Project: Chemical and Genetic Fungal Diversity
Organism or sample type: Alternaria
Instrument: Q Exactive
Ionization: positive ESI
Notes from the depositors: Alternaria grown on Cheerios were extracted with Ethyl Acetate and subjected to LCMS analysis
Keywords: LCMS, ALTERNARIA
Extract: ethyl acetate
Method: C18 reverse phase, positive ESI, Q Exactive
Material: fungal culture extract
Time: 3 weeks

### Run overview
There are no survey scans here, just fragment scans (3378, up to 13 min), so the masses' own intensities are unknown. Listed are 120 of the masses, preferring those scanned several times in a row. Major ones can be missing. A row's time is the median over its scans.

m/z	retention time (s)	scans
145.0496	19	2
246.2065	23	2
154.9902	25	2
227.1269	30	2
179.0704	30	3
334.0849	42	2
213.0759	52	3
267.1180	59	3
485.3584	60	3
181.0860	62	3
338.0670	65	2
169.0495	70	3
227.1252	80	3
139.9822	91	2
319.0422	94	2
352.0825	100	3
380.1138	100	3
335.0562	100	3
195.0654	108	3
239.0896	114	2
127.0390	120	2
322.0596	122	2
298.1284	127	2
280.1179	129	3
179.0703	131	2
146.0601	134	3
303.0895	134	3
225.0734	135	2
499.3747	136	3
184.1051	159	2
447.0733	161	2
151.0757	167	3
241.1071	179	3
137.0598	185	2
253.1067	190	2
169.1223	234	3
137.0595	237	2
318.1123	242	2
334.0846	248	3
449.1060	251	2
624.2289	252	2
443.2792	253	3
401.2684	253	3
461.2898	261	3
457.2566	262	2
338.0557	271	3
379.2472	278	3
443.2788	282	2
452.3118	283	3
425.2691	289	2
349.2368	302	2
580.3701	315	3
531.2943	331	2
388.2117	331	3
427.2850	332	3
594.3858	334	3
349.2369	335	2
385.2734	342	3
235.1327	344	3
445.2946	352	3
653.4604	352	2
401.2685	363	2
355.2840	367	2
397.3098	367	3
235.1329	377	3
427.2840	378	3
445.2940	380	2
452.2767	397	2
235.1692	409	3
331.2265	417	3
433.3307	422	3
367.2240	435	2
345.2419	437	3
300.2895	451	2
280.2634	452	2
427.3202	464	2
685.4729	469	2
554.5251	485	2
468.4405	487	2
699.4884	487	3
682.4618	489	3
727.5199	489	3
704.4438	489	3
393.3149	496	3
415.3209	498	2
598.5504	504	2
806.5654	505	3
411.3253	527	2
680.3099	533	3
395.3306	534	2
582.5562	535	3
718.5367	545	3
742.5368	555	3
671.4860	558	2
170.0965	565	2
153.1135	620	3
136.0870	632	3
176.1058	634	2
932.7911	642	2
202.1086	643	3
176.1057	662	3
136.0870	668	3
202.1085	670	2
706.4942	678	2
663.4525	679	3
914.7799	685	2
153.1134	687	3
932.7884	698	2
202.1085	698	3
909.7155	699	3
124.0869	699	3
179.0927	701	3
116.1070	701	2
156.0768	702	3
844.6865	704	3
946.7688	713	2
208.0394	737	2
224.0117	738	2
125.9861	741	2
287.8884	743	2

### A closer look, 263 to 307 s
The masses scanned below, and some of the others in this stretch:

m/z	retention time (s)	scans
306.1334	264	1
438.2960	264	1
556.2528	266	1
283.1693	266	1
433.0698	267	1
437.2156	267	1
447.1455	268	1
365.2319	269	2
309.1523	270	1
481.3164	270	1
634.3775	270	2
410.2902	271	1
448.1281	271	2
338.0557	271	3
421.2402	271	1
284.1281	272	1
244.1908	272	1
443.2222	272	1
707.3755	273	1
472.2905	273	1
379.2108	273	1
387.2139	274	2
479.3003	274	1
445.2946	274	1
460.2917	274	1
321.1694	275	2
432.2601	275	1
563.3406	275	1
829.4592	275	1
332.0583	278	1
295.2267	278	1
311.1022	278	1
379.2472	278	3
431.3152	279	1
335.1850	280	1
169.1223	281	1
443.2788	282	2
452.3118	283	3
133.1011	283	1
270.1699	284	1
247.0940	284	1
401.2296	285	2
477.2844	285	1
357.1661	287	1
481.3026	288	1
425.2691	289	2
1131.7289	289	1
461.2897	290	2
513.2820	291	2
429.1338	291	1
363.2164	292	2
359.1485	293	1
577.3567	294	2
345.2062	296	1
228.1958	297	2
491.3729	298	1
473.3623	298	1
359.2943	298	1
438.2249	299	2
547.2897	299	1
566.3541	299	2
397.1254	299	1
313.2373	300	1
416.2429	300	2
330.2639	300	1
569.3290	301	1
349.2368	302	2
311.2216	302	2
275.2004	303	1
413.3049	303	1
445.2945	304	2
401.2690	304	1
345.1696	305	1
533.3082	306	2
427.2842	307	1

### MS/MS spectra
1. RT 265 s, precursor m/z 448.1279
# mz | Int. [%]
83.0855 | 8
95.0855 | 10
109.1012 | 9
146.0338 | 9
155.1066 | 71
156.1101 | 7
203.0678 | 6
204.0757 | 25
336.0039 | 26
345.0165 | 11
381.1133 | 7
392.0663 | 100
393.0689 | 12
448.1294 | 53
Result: Losses from the precursor: C4H8 to 392.0663. Small ions: 155.1066 C9H15O2+, 109.1012 C8H13+, 95.0855 C7H11+, 83.0855 C6H11+.

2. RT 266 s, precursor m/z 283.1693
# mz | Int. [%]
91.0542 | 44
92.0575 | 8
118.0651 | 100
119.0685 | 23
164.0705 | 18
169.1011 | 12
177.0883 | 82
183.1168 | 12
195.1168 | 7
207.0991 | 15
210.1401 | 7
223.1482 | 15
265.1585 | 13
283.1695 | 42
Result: Losses from the precursor: H2O to 265.1585, C2H4O2 to 223.1482. Tentative composition C19H23O2+. Some main peaks are unassigned, so the spectrum may be mixed.

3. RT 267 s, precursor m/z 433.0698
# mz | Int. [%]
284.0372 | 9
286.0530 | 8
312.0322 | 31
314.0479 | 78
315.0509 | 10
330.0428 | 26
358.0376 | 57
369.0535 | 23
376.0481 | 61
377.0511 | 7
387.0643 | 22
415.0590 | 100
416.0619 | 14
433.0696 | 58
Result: Likely iron adduct ion: FeC18H21N2O7+. (p = 0.57)

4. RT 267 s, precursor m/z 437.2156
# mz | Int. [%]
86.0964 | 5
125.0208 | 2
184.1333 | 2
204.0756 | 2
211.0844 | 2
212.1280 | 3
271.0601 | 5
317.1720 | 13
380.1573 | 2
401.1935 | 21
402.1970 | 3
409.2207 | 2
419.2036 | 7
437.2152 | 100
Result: Losses from the precursor: 2 H2O to 401.1935. [M+Na]+ of C22H30N4O4; probably Tentoxin, CC(C)CC1NC(=O)C(C)N(C)C(=O)CNC(=O)C(=Cc2ccccc2)N(C)C1=O or a near isomer. This scan alone may not settle the call. (p = 0.75)

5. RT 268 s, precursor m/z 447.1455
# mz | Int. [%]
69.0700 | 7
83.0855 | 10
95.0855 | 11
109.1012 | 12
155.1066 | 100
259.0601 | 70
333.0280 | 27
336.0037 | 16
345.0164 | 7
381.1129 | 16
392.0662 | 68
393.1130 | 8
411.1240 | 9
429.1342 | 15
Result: Losses from the precursor: H2O to 429.1342. Small ions: 155.1066 C9H15O2+, 109.1012 C8H13+, 95.0855 C7H11+, 83.0855 C6H11+, 69.0700 C5H9+.

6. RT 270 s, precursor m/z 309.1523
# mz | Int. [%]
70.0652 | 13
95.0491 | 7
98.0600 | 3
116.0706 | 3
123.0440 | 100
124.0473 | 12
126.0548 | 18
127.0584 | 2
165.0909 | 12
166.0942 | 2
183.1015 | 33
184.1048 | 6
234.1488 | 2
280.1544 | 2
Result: Ion formula C16H22NO5+; adduct and structure open. The selected precursor is its M+1 isotope peak. (p = 0.95)

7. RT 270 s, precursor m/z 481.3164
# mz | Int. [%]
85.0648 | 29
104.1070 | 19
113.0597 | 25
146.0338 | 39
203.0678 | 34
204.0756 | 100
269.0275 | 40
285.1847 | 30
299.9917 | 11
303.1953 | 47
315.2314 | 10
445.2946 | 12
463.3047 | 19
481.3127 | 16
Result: Losses from the precursor: 2 H2O to 445.2946. Ion formula C27H45O7+; adduct and structure open. This scan alone may not settle the call. Some main peaks are unassigned, so the spectrum may be mixed.

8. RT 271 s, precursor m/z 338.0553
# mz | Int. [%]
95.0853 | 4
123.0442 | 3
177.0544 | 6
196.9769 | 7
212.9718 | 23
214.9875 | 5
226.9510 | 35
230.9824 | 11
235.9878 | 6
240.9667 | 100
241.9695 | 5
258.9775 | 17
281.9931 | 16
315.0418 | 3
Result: Reads as inorganic or metal-containing ion. (p = 0.80)

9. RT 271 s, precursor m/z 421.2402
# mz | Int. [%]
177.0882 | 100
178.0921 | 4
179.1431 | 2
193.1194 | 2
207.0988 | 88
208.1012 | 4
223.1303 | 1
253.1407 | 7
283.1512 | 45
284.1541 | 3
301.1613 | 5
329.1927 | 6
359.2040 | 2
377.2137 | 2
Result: Likely COCOCN(COC)c1nc(N(COC)COC)nc(N(COC)COC)n1 (C16H32N6O7, [M+H]+). (p = 0.76).
Ranked candidates for C16H32N6O7 [M+H]+:
COCOCN(COC)c1nc(N(COC)COC)nc(N(COC)COC)n1: 0.76
other: 0.24

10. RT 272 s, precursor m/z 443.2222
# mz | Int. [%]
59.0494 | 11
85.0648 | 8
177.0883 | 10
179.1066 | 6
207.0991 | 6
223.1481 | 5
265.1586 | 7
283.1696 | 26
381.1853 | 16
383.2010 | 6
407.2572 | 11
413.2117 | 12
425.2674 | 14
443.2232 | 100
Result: Elutes with scan 9, and together they fit one molecule, C16H32N6O7, as [M+H]+ there and [M+Na]+ here. The ion is then C16H32N6NaO7+.

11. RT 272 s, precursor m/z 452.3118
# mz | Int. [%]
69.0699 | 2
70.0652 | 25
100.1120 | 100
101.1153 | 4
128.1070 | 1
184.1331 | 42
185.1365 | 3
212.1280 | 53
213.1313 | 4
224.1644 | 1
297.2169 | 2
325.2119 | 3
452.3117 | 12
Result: Likely formula C24H41N3O5 ([M+H]+, ion C24H42N3O5+). (p = 0.81)

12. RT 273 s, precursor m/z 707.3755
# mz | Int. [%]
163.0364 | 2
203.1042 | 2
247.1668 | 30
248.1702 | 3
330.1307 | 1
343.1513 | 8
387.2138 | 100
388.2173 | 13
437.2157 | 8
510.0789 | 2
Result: Ranked ion formulas (unconfirmed): C39H56NaO10+ 0.56. Top candidate: [M+Na]+ of C39H56O10.

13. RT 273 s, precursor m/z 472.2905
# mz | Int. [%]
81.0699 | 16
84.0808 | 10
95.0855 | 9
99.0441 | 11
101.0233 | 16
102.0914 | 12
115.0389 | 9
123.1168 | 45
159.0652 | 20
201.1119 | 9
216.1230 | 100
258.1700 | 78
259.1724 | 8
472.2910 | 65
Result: Tentative composition C24H42NO8+. This scan alone may not settle the call. (p = 0.78)

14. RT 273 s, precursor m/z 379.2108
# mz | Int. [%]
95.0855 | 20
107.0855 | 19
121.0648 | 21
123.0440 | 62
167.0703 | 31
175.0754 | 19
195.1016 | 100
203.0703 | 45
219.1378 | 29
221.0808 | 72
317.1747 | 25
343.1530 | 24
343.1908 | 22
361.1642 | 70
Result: Losses from the precursor: 2 H2O to 343.1908. Tentative composition C21H31O6+. (p = 0.85)

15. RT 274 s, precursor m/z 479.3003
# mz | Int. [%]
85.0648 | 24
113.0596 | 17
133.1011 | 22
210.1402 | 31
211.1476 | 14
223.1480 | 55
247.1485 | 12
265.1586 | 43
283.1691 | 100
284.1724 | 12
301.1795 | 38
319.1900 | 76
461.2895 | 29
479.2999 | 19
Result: Losses from the precursor: H2O to 461.2895. Likely formula C27H42O7 ([M+H]+, ion C27H43O7+). (p = 0.99) Class: Steroids and steroid derivatives.

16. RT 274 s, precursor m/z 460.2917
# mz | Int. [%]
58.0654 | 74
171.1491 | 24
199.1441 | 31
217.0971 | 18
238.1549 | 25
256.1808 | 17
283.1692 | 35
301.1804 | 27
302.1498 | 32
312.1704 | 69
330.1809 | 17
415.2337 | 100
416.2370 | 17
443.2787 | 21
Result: Losses from the precursor: C2H7N to 415.2337. Small ions: 171.1491 C9H19N2O+, 58.0654 C3H8N+. Ranked ion formulas (unconfirmed): C24H38N5O4+ 0.27.

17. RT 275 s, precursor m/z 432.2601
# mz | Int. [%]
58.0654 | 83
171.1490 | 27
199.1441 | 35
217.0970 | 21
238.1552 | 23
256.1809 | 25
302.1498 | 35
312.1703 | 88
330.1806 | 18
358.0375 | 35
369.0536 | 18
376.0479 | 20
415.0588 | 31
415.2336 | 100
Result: Losses from the precursor: NH3 to 415.2336. Tentatively Tentoxin, CC(C)CC1NC(=O)C(C)N(C)C(=O)CNC(=O)C(=Cc2ccccc2)N(C)C1=O or a related isomer (C22H30N4O4, [M+NH4]+). (p = 0.66)

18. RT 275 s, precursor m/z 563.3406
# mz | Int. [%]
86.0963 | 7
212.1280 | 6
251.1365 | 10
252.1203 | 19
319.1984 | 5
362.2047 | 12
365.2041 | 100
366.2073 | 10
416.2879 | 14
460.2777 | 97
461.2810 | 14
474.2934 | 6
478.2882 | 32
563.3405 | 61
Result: Likely formula C27H48N4O7 ([M+Na]+, ion C27H48N4NaO7+). (p = 0.81)

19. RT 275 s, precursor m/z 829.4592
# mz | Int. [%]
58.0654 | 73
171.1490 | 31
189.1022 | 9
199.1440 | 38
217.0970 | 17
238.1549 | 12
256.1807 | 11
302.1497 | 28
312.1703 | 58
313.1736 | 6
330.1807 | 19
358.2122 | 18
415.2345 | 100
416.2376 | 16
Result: Elutes with scan 17, and the two masses fit one molecule, C22H30N4O4, as [M+NH4]+ there and [2M+H]+ here. So this ion is probably C44H61N8O8+.

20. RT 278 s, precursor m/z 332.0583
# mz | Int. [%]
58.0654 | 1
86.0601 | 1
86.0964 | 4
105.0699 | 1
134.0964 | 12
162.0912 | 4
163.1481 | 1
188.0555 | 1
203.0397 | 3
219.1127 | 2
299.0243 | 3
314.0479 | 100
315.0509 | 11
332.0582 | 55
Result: Losses from the precursor: H2O to 314.0479. Ranked ion formulas (unconfirmed): C16H14NO5S+ 0.89. Top candidate: [M+H]+ of C16H13NO5S.

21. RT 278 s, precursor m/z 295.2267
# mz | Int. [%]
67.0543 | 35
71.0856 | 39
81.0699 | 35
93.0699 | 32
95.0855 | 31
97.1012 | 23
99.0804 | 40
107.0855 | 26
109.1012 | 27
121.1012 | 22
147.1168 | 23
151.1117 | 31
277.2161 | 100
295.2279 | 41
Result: Losses from the precursor: H2O to 277.2161. A weak lead: FA 18:3;O, C18H30O3, [M+H]+. (p = 0.55)

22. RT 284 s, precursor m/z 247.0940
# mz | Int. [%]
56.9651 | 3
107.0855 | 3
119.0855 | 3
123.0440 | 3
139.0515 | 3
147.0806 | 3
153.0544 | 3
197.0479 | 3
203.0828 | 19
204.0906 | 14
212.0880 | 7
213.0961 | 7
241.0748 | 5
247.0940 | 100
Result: Ion formula C12H16NaO4+; adduct and structure open. This ion alone may not settle the call.

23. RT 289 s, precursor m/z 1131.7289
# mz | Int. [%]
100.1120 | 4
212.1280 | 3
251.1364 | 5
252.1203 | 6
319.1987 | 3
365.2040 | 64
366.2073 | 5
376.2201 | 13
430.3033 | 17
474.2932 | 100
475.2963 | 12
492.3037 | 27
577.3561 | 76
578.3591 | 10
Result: Ion formula C56H100N8NaO14+; adduct and structure open. (p = 0.94)

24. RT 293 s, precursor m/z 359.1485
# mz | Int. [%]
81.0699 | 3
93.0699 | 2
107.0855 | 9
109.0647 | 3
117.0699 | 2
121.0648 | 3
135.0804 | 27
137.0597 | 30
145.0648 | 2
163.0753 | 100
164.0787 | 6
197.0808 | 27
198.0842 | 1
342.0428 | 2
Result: Likely formula C20H22O6 ([M+H]+, ion C20H23O6+). (p = 0.71)

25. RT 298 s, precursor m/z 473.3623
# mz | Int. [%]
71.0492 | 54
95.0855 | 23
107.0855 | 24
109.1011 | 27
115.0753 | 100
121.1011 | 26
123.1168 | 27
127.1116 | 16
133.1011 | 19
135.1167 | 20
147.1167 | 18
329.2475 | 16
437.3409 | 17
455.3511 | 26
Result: Ion formula C30H49O4+; adduct and structure open. (p = 1.00)

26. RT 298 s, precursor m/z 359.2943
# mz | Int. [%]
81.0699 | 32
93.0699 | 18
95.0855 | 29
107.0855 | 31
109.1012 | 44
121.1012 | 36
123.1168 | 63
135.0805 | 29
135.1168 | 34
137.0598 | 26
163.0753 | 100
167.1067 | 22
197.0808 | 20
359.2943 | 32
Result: Ion formula C24H39O2+; adduct and structure open. (p = 0.99)

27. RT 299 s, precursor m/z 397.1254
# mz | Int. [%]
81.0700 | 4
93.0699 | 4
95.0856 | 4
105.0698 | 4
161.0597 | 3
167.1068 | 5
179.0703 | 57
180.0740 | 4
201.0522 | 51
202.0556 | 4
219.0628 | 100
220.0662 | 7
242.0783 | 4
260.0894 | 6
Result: Likely formula C20H22O7 ([M+Na]+, ion C20H22NaO7+). (p = 0.97)

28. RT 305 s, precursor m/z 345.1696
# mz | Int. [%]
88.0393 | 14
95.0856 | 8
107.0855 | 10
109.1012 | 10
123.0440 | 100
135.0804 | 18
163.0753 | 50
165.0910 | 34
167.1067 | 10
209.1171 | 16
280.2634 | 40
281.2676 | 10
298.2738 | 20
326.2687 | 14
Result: Ion formula C20H25O5+; adduct and structure open. (p = 1.00)

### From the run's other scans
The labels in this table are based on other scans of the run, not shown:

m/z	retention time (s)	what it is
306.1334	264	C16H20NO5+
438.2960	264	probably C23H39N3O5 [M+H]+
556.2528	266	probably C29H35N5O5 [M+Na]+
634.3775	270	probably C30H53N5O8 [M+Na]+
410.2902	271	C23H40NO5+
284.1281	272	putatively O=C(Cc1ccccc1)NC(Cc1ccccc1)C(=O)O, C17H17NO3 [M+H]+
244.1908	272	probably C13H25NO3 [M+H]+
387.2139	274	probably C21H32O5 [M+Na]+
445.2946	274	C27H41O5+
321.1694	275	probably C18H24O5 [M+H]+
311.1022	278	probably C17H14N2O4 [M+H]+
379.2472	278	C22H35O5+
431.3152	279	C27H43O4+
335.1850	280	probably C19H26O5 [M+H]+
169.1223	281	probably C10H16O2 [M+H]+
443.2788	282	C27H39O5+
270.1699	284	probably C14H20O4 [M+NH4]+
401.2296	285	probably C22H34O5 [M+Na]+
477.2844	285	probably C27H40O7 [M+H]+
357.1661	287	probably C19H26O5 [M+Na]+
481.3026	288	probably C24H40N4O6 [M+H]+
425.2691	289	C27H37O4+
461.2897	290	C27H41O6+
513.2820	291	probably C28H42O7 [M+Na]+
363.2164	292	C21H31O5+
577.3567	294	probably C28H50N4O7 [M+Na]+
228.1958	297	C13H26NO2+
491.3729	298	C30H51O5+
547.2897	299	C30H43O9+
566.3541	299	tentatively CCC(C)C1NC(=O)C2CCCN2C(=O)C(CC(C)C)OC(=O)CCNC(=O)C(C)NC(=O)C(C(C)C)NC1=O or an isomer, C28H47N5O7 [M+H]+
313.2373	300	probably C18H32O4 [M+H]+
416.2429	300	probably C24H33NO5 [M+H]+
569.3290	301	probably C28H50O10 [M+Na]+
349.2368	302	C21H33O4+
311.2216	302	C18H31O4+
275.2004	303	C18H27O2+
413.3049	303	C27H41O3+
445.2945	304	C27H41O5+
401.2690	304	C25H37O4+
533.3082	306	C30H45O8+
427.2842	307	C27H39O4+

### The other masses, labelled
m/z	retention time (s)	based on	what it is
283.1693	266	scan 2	tentatively C19H23O2+ (the spectrum may be mixed)
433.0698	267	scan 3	probably an iron adduct ion
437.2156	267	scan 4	likely Tentoxin or an isomer, C22H30N4O4 [M+Na]+
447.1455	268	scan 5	not assigned
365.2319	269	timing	probably [M+H]+ of the molecule that gives 387.2139 (C21H32O5)
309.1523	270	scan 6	perhaps an isotope peak of C16H22NO5+
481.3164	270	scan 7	probably C27H45O7+ (the spectrum may be mixed)
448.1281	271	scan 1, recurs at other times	not assigned (perhaps background, or a peak's tail)
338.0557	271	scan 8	probably an inorganic or metal-containing ion
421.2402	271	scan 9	likely COCOCN(COC)c1nc(N(COC)COC)nc(N(COC)COC)n1, C16H32N6O7 [M+H]+, usually a lab contaminant
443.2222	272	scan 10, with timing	probably [M+Na]+ of the molecule that gives 421.2402 (likely COCOCN(COC)c1nc(N(COC)COC)nc(N(COC)COC)n1), usually a lab contaminant
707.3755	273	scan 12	not assigned
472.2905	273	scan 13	tentatively C24H42NO8+
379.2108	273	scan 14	tentatively C21H31O6+
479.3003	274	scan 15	probably C27H42O7 [M+H]+
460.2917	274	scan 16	not assigned
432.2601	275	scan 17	tentatively Tentoxin or an isomer, C22H30N4O4 [M+NH4]+
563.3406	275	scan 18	probably C27H48N4O7 [M+Na]+
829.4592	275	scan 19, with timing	probably [2M+H]+ of the molecule that gives 432.2601 (tentatively Tentoxin or an isomer)
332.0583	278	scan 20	not assigned
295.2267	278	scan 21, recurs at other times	tentatively FA 18:3;O, C18H30O3 [M+H]+ (perhaps background, or a peak's tail)
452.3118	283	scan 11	probably C24H41N3O5 [M+H]+
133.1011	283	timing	probably [M+H-2H2O]+ of the molecule that gives 169.1223 (C10H16O2)
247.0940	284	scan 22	probably C12H16NaO4+
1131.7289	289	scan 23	C56H100N8NaO14+
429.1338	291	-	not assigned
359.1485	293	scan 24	probably C20H22O6 [M+H]+
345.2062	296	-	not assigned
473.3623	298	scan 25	C30H49O4+
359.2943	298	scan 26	C24H39O2+
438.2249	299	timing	probably [M+Na]+ of the molecule that gives 416.2429 (C24H33NO5)
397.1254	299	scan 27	probably C20H22O7 [M+Na]+
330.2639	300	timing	probably [M+NH4]+ of the molecule that gives 313.2373 (C18H32O4)
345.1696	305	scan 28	C20H25O5+

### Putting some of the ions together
- At 271 s, 2 masses probably come from one molecule, likely COCOCN(COC)c1nc(N(COC)COC)nc(N(COC)COC)n1 (C16H32N6O7), usually a lab contaminant: 421.2402 [M+H]+ and 443.2222 [M+Na]+.
- At 274 s, 2 masses probably come from one molecule, C21H32O5: 387.2139 [M+Na]+ and 365.2319 [M+H]+.
- At 275 s, 2 masses probably come from one molecule, tentatively Tentoxin or an isomer (C22H30N4O4): 432.2601 [M+NH4]+ and 829.4592 [2M+H]+.
- At 281 s, 2 masses probably come from one molecule, C10H16O2: 169.1223 [M+H]+ and 133.1011 [M+H-2H2O]+.
- At 300 s, 2 masses probably come from one molecule, C18H32O4: 313.2373 [M+H]+ and 330.2639 [M+NH4]+.
- At 300 s, 2 masses probably come from one molecule, C24H33NO5: 416.2429 [M+H]+ and 438.2249 [M+Na]+.